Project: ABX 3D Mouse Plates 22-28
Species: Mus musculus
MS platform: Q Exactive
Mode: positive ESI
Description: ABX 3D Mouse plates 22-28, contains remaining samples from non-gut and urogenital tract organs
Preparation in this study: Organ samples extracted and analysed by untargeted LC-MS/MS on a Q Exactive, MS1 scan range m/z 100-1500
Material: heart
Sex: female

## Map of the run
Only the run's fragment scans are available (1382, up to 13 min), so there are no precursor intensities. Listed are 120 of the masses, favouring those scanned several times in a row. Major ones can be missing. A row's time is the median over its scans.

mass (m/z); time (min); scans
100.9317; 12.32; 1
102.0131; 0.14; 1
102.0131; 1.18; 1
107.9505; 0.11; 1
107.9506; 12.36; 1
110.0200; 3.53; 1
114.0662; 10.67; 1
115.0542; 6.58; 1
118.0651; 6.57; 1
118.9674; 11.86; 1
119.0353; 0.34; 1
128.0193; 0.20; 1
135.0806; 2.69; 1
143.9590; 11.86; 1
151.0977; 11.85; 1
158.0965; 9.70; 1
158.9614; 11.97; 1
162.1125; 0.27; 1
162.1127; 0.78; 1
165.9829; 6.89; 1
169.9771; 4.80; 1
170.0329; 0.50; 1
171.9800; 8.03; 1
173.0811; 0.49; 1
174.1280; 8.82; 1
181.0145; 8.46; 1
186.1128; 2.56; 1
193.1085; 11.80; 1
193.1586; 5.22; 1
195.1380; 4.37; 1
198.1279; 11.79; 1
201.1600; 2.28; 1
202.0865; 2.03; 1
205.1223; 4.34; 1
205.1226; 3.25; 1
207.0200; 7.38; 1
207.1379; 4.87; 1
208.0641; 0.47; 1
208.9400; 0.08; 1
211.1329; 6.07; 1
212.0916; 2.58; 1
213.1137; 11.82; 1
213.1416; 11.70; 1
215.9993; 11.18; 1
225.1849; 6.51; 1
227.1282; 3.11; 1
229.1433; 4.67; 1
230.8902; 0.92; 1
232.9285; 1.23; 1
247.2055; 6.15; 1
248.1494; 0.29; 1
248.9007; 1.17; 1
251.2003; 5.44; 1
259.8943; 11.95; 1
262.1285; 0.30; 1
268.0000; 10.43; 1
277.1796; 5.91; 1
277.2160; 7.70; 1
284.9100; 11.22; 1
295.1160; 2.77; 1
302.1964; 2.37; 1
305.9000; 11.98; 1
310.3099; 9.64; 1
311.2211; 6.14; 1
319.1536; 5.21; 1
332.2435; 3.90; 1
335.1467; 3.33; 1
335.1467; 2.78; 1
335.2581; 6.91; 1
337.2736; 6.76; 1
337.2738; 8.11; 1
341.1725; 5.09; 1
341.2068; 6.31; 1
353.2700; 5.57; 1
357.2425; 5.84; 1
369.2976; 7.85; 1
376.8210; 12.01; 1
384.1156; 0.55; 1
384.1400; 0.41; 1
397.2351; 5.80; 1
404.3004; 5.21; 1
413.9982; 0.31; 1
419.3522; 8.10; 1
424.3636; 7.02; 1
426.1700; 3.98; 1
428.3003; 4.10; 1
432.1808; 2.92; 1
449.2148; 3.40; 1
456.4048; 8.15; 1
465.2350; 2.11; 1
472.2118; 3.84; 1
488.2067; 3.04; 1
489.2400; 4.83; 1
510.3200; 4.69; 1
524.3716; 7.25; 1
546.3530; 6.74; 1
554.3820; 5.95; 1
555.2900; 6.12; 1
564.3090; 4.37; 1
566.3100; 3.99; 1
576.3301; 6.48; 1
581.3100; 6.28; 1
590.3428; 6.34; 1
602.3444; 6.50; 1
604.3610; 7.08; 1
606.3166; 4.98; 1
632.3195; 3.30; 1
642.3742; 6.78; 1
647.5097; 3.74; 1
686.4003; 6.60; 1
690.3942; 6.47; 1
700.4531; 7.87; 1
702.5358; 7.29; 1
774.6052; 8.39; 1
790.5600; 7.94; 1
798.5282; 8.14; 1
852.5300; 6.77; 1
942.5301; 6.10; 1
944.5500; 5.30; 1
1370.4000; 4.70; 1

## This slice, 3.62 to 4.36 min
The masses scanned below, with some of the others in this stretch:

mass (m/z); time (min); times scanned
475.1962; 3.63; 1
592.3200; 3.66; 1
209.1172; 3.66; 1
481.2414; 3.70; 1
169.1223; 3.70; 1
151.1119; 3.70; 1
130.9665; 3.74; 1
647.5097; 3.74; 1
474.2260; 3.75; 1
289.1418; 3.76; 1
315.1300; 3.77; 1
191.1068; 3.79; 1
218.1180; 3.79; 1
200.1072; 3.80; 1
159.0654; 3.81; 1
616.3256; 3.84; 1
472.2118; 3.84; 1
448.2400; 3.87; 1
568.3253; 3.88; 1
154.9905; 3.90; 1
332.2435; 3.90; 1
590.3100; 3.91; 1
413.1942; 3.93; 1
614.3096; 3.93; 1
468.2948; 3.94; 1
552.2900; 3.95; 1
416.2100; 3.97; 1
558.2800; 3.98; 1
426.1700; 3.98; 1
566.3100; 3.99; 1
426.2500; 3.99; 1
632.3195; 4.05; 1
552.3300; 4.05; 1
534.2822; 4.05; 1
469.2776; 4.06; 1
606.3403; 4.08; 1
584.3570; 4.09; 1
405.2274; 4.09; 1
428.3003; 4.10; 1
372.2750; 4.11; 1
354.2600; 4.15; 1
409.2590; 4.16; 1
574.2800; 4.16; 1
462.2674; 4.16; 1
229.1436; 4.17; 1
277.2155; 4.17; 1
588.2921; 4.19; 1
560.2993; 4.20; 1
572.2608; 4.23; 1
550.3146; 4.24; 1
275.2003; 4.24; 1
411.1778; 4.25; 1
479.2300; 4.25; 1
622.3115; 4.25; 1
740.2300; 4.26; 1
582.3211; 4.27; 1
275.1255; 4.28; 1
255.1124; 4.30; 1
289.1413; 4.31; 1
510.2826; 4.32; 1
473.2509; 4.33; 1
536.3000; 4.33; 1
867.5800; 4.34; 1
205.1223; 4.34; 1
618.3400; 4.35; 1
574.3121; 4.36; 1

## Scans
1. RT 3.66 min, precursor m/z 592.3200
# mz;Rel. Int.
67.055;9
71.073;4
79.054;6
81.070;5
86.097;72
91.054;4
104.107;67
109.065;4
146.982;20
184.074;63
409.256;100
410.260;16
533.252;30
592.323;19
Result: Tentatively the lipid LPC 18:1;O3 (C26H52NO10P, [M+Na]+).
Assigned peaks: 67.055 C5H7+; 79.054 C6H7+; 81.070 C6H9+; 86.097 C5H12N+; 91.054 C7H7+; 104.107 C5H14NO+; 109.065 C7H9O+; 146.982 C2H5NaO4P+; 409.256 C21H38NaO6+ (loss of C5H14NO4P); 592.323 precursor

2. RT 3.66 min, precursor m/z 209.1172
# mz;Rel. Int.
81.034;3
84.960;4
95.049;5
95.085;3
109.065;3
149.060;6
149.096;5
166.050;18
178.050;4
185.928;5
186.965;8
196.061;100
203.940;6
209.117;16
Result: Probably not a sample metabolite as such: calcium adduct ion, CaC6H21N2O3+.

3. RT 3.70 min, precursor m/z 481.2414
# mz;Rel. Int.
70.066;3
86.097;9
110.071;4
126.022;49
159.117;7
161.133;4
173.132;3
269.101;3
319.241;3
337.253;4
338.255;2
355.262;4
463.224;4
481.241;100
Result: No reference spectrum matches. No formula scored well. Small ions: 173.132 C13H17+, 159.117 C12H15+, 110.071 C5H8N3+, 86.097 C5H12N+, 70.066 C4H8N+. Possible markers: 86.097 (leucine or isoleucine immonium).

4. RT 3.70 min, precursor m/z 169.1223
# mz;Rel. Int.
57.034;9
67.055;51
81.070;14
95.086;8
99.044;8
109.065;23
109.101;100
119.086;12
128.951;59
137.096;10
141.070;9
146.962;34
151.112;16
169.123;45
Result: Ion formula C10H17O2+; adduct and structure open.
Assigned peaks: 57.034 C3H5O+ (loss of C7H12O); 67.055 C5H7+ (loss of C5H10O2); 81.070 C6H9+ (loss of C4H8O2); 95.086 C7H11+ (loss of C3H6O2); 99.044 C5H7O2+ (loss of C5H10); 109.065 C7H9O+ (loss of C3H8O); 109.101 C8H13+ (loss of C2H4O2); 119.086 C9H11+; 137.096 C9H13O+ (loss of CH4O); 151.112 C10H15O+ (loss of H2O); 169.123 precursor

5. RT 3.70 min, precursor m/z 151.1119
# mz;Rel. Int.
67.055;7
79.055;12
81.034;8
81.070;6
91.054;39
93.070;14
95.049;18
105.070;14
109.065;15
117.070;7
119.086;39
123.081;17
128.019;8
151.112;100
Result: Ion formula C10H15O+; adduct and structure open.
Assigned peaks: 67.055 C5H7+ (loss of C5H8O); 79.055 C6H7+ (loss of C4H8O); 81.034 C5H5O+ (loss of C5H10); 81.070 C6H9+ (loss of C4H6O); 91.054 C7H7+ (loss of C3H8O); 93.070 C7H9+ (loss of C3H6O); 95.049 C6H7O+ (loss of C4H8); 105.070 C8H9+ (loss of C2H6O); 109.065 C7H9O+ (loss of C3H6); 117.070 C9H9+; 119.086 C9H11+ (loss of CH4O); 123.081 C8H11O+ (loss of C2H4); 151.112 precursor

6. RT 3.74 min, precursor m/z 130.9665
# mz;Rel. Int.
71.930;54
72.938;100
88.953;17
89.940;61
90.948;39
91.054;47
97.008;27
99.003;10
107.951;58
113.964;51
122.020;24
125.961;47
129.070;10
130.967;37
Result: Probably not a sample metabolite as such: iron adduct ion, FeC2H5NO2+.

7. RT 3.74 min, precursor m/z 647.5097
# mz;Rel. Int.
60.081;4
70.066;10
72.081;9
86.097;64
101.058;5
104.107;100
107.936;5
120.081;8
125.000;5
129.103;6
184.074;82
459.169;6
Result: [M+H]+ of SM 30:1;O2, C35H71N2O6P (rule-based lipid annotation).
Assigned peaks: 60.081 C3H10N+; 70.066 C4H8N+; 72.081 C4H10N+; 86.097 C5H12N+; 104.107 C5H14NO+; 120.081 C8H10N+; 125.000 C2H6O4P+; 129.103 C6H13N2O+; 184.074 C5H15NO4P+

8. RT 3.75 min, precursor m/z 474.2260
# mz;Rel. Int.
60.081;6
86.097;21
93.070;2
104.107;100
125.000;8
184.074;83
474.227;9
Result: Tentative composition C22H37NO8P+.
Candidates for C22H37NO8P [M+H]+, with the chance of each: CCC=CC=CC(=O)OCC(COP(=O)(O)OCC[N+](C)(C)C)OC(=O)C=CC=CCC (0.36); other (0.64)
Assigned peaks: 60.081 C3H10N+; 86.097 C5H12N+; 104.107 C5H14NO+; 125.000 C2H6O4P+; 184.074 C5H15NO4P+; 474.227 precursor

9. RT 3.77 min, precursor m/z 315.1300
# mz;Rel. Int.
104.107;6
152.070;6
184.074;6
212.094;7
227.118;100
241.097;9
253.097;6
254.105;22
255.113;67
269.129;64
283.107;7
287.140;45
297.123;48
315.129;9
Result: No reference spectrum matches. No formula scored well. Small ions: 104.107 C5H14NO+.

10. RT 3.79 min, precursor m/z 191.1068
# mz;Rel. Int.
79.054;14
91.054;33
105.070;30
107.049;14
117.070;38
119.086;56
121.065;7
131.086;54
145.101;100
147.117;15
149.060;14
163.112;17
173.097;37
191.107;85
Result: Likely CCC=Cc1oc(O)c2c1CCC=C2 or a close isomer (C12H14O2, [M+H]+).
Candidates for C12H14O2 [M+H]+, with the chance of each: CCC=Cc1oc(O)c2c1CCC=C2 (0.48); other (0.52)
Assigned peaks: 79.054 C6H7+ (loss of C6H8O2); 91.054 C7H7+ (loss of C5H8O2); 105.070 C8H9+ (loss of C4H6O2); 107.049 C7H7O+ (loss of C5H8O); 117.070 C9H9+ (loss of C3H6O2); 119.086 C9H11+ (loss of C3H4O2); 121.065 C8H9O+ (loss of C4H6O); 131.086 C10H11+ (loss of C2H4O2); 145.101 C11H13+ (loss of CH2O2); 147.117 C11H15+ (loss of CO2); 149.060 C9H9O2+ (loss of C3H6); 163.112 C11H15O+ (loss of CO); 173.097 C12H13O+ (loss of H2O); 191.107 precursor

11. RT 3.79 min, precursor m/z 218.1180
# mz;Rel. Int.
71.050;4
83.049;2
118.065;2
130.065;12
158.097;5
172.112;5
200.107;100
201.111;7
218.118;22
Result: Ion C13H16NO2+, likely [M+H]+ of C13H15NO2; structure open.
Candidates for C13H15NO2 [M+H]+, with the chance of each: 4-(1H-indol-3-yl)-3-methylbutanoic acid, CC(CC(=O)O)Cc1c[nH]c2ccccc12 (0.15); 1-hydroxy-1-(1H-indol-3-yl)-3-methylbutan-2-one, CC(C)C(=O)C(O)c1c[nH]c2ccccc12 (0.11); other (0.74)
Assigned peaks: 71.050 C4H7O+ (loss of C9H9NO); 130.065 C9H8N+ (loss of C4H8O2); 158.097 C11H12N+ (loss of C2H4O2); 172.112 C12H14N+ (loss of CH2O2); 200.107 C13H14NO+ (loss of H2O); 218.118 precursor

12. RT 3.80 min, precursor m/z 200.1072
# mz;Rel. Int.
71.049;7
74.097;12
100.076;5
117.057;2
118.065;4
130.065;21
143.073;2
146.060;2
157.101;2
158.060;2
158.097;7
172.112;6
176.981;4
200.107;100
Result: Elutes with scan 11, and the two masses fit one molecule, C13H15NO2, as [M+H]+ there and [M+H-H2O]+ here. So this ion is probably C13H14NO+.
Assigned peaks: 71.049 C4H7O+ (loss of C9H7N); 100.076 C5H10NO+ (loss of C8H4); 117.057 C8H7N+•; 118.065 C8H8N+ (loss of C5H6O); 130.065 C9H8N+ (loss of C4H6O); 143.073 C10H9N+•; 146.060 C9H8NO+ (loss of C4H6); 157.101 C12H13+ (loss of HNCO); 158.060 C10H8NO+ (loss of C3H6); 158.097 C11H12N+ (loss of C2H2O); 172.112 C12H14N+ (loss of CO); 200.107 precursor

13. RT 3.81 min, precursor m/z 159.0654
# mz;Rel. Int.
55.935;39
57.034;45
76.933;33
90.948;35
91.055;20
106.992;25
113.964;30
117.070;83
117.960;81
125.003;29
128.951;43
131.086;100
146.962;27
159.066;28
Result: Tentative composition C7H11O4+. A better scan would help confirm this. Some main peaks are unassigned, so the spectrum may be mixed.

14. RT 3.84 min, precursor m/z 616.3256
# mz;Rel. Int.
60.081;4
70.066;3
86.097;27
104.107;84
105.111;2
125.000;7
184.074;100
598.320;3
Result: Tentatively the lipid LPC 22:6;O3 (C30H50NO10P, [M+H]+).
Assigned peaks: 86.097 C5H12N+; 104.107 C5H14NO+; 125.000 C2H6O4P+; 184.074 C5H15NO4P+

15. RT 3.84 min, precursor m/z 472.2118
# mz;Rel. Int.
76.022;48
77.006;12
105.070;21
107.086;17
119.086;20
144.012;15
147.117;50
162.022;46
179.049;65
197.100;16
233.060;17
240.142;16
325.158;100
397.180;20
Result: Ion C21H34N3O7S+, likely [M+H]+ of C21H33N3O7S; structure open. Likely class: Carboxylic acids and derivatives.
Assigned peaks: 76.022 C2H6NS+; 77.006 C2H5OS+; 105.070 C8H9+; 107.086 C8H11+; 119.086 C9H11+; 144.012 C5H6NO2S+; 147.117 C11H15+; 162.022 C5H8NO3S+; 197.100 C11H17OS+; 240.142 C13H22NOS+; 325.158 C16H25N2O3S+ (loss of C5H9NO4); 397.180 C19H29N2O5S+ (loss of C2H5NO2)

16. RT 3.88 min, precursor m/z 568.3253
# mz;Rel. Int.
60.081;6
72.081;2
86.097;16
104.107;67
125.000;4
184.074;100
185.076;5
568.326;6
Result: Tentatively the lipid PC 18:1;O2 (C26H50NO10P, [M+H]+).
Assigned peaks: 60.081 C3H10N+; 86.097 C5H12N+; 104.107 C5H14NO+; 125.000 C2H6O4P+; 184.074 C5H15NO4P+; 568.326 precursor

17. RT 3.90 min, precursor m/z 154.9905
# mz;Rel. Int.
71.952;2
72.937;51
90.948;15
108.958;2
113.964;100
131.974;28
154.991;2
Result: Likely inorganic or metal-containing ion.

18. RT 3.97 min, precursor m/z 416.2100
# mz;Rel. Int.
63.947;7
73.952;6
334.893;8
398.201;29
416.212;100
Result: Tentative composition C23H31ClN3O2+.
Assigned peaks: 398.201 C23H29ClN3O+ (loss of H2O); 416.212 precursor

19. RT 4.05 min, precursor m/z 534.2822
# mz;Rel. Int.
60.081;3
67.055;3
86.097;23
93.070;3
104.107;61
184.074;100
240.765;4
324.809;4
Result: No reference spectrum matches. Formula candidates: C25H45NO9P+ 0.62; C30H41NNaO6+ 0.09. Top candidate: [M+H]+ of C25H44NO9P. If C25H45NO9P+: assigned product ions: 184.074 C5H15NO4P+, 104.107 C5H14NO+, 86.097 C5H12N+.

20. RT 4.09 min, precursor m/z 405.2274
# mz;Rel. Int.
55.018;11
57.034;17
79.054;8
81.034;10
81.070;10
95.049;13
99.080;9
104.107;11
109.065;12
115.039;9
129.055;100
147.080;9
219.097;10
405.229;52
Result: Tentative composition C23H33O6+.
Assigned peaks: 55.018 C3H3O+; 57.034 C3H5O+; 79.054 C6H7+; 81.034 C5H5O+; 81.070 C6H9+; 95.049 C6H7O+; 99.080 C6H11O+; 109.065 C7H9O+; 115.039 C5H7O3+; 129.055 C6H9O3+; 147.080 C10H11O+; 405.229 precursor

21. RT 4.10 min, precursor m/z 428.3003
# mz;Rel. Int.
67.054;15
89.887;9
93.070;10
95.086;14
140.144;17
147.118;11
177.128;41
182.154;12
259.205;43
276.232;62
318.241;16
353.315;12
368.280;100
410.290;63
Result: Tentative composition C23H42NO6+.
Assigned peaks: 67.054 C5H7+; 93.070 C7H9+; 95.086 C7H11+; 140.144 C9H18N+; 147.118 C11H15+; 177.128 C12H17O+; 182.154 C11H20NO+; 276.232 C18H30NO+ (loss of C5H12O5); 368.280 C21H38NO4+ (loss of C2H4O2); 410.290 C23H40NO5+ (loss of H2O)

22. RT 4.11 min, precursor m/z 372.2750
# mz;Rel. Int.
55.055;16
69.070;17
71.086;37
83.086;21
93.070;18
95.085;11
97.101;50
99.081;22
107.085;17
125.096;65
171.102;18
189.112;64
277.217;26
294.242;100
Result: Ion C20H38NO5+, likely [M+H]+ of C20H37NO5; structure open.
Assigned peaks: 55.055 C4H7+; 69.070 C5H9+; 71.086 C5H11+; 83.086 C6H11+; 93.070 C7H9+; 95.085 C7H11+; 97.101 C7H13+; 99.081 C6H11O+; 107.085 C8H11+; 125.096 C8H13O+; 171.102 C9H15O3+; 189.112 C9H17O4+ (loss of C11H21NO); 277.217 C18H29O2+; 294.242 C18H32NO2+ (loss of C2H6O3)

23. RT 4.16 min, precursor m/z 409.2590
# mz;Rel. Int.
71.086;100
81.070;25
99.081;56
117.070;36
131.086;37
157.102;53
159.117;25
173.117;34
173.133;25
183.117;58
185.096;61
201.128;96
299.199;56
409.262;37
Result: Ion formula C23H37O6+; adduct and structure open. Likely class: Fatty Acyls.
Assigned peaks: 71.086 C5H11+; 81.070 C6H9+; 99.081 C6H11O+; 117.070 C9H9+; 131.086 C10H11+; 157.102 C12H13+; 159.117 C12H15+; 173.117 C9H17O3+; 173.133 C13H17+; 183.117 C14H15+; 185.096 C13H13O+; 201.128 C14H17O+; 409.262 precursor

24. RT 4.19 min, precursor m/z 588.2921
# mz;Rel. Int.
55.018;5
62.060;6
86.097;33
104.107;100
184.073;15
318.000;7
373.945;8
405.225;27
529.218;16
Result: Ion C26H48NNaO10P+, likely [M+Na]+ of C26H48NO10P; structure open. This ion alone may not settle the call.
Assigned peaks: 55.018 C3H3O+; 62.060 C2H8NO+; 86.097 C5H12N+; 104.107 C5H14NO+; 529.218 C23H39NaO10P+ (loss of C3H9N)

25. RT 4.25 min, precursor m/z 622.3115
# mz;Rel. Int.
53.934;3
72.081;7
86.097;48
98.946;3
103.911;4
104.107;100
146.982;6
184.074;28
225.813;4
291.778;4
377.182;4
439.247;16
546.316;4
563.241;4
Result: Tentatively the lipid PC 22:5;O (C30H50NO9P, [M+Na]+).
Assigned peaks: 72.081 C4H10N+; 86.097 C5H12N+; 104.107 C5H14NO+; 146.982 C2H5NaO4P+; 563.241 C27H41NaO9P+ (loss of C3H9N)

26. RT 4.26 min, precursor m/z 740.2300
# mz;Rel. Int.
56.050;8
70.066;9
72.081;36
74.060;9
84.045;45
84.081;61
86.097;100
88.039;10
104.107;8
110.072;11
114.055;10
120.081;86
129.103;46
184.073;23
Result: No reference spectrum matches. Formula candidates: C35H38N3O15+ 0.20. Small ions: 129.103 C6H13N2O+, 120.081 C8H10N+, 114.055 C5H8NO2+, 110.072 C5H8N3+, 104.107 C5H14NO+, 88.039 C3H6NO2+, 86.097 C5H12N+, 84.081 C5H10N+, 84.045 C4H6NO+, 74.060 C3H8NO+, 72.081 C4H10N+, 70.066 C4H8N+, 56.050 C3H6N+. Possible markers: 120.081 (phenylalanine immonium), 84.081 (lysine or pipecolate immonium), 84.045 (glutamate or glutamine fragment).

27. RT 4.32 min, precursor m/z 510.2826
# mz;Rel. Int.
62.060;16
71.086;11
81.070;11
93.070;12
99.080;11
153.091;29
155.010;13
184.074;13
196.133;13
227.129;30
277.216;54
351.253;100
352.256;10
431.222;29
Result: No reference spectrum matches. Formula candidates: C23H45NO9P+ 0.65. Top candidate: [M+H]+ of C23H44NO9P. If C23H45NO9P+: assigned ions: 431.222 C21H36O7P+, 351.253 C21H35O4+, 277.216 C18H29O2+, 227.129 C12H19O4+, 196.133 C11H18NO2+, 184.074 C5H15NO4P+, 155.010 C3H8O5P+, 153.091 C9H13O2+, 99.080 C6H11O+, 93.070 C7H9+, 81.070 C6H9+, 71.086 C5H11+, 62.060 C2H8NO+.

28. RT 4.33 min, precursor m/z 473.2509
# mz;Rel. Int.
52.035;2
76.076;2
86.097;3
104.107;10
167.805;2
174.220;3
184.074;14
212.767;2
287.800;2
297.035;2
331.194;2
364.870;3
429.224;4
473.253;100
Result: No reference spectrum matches. No formula scored well. Small ions: 104.107 C5H14NO+, 86.097 C5H12N+, 76.076 C3H10NO+. Possible markers: 104.107 (choline).

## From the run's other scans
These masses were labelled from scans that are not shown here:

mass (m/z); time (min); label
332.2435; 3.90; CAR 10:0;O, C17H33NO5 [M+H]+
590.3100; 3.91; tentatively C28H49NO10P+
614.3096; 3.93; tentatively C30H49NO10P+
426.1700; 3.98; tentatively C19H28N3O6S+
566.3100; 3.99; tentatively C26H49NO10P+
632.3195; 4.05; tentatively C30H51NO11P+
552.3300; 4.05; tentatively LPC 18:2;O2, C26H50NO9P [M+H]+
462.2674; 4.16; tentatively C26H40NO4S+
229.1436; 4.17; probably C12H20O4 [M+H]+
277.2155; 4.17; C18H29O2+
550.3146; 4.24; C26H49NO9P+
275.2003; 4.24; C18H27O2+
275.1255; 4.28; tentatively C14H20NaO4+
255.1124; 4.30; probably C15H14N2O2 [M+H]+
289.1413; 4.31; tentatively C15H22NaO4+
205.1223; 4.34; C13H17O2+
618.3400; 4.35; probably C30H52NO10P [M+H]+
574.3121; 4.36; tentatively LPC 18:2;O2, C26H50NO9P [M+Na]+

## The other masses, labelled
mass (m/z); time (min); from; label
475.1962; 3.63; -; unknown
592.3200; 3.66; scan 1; tentatively LPC 18:1;O3, C26H52NO10P [M+Na]+
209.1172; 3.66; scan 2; probably a calcium adduct ion
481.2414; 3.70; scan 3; unknown
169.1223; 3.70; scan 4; C10H17O2+
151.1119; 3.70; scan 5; C10H15O+
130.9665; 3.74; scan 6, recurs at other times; probably an iron adduct ion (perhaps background, or a peak's tail)
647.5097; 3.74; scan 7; SM 30:1;O2, C35H71N2O6P [M+H]+
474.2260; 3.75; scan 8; tentatively C22H37NO8P+
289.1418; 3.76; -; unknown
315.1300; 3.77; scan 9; unknown
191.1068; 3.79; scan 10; likely CCC=Cc1oc(O)c2c1CCC=C2 or an isomer, C12H14O2 [M+H]+
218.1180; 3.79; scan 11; probably C13H15NO2 [M+H]+
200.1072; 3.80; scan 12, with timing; probably [M+H-H2O]+ of the molecule that gives 218.1180 (C13H15NO2)
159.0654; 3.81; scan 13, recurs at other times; tentatively C7H11O4+ (the spectrum may be mixed) (perhaps background, or a peak's tail)
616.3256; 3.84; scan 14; tentatively LPC 22:6;O3, C30H50NO10P [M+H]+
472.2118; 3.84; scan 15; probably C21H33N3O7S [M+H]+
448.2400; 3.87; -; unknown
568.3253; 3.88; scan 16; tentatively PC 18:1;O2, C26H50NO10P [M+H]+
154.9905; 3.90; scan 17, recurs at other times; probably an inorganic or metal-containing ion (perhaps background, or a peak's tail)
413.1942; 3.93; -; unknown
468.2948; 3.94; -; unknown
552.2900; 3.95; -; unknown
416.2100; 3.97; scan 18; tentatively C23H31ClN3O2+
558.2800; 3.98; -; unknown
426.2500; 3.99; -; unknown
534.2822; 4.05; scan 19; unknown
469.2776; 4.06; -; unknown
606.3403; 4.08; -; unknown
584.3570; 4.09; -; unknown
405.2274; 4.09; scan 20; tentatively C23H33O6+
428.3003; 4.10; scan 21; tentatively C23H42NO6+
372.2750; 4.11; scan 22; probably C20H37NO5 [M+H]+
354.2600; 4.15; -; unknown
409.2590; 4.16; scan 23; C23H37O6+
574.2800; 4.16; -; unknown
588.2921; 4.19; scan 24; probably C26H48NO10P [M+Na]+
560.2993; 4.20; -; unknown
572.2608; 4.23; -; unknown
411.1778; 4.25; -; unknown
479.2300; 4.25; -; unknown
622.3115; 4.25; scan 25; tentatively PC 22:5;O, C30H50NO9P [M+Na]+
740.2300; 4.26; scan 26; unknown
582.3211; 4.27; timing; probably [M+H-H2O]+ of the molecule that gives 622.3115 (tentatively PC 22:5;O)
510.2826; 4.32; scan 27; unknown
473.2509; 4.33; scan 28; unknown
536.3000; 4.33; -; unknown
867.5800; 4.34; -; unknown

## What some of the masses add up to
- At 3.79 min, 2 masses probably come from one molecule, C13H15NO2: 218.1180 [M+H]+ and 200.1072 [M+H-H2O]+.
- At 4.25 min, 2 masses probably come from one molecule, tentatively PC 22:5;O (C30H50NO9P): 622.3115 [M+Na]+ and 582.3211 [M+H-H2O]+.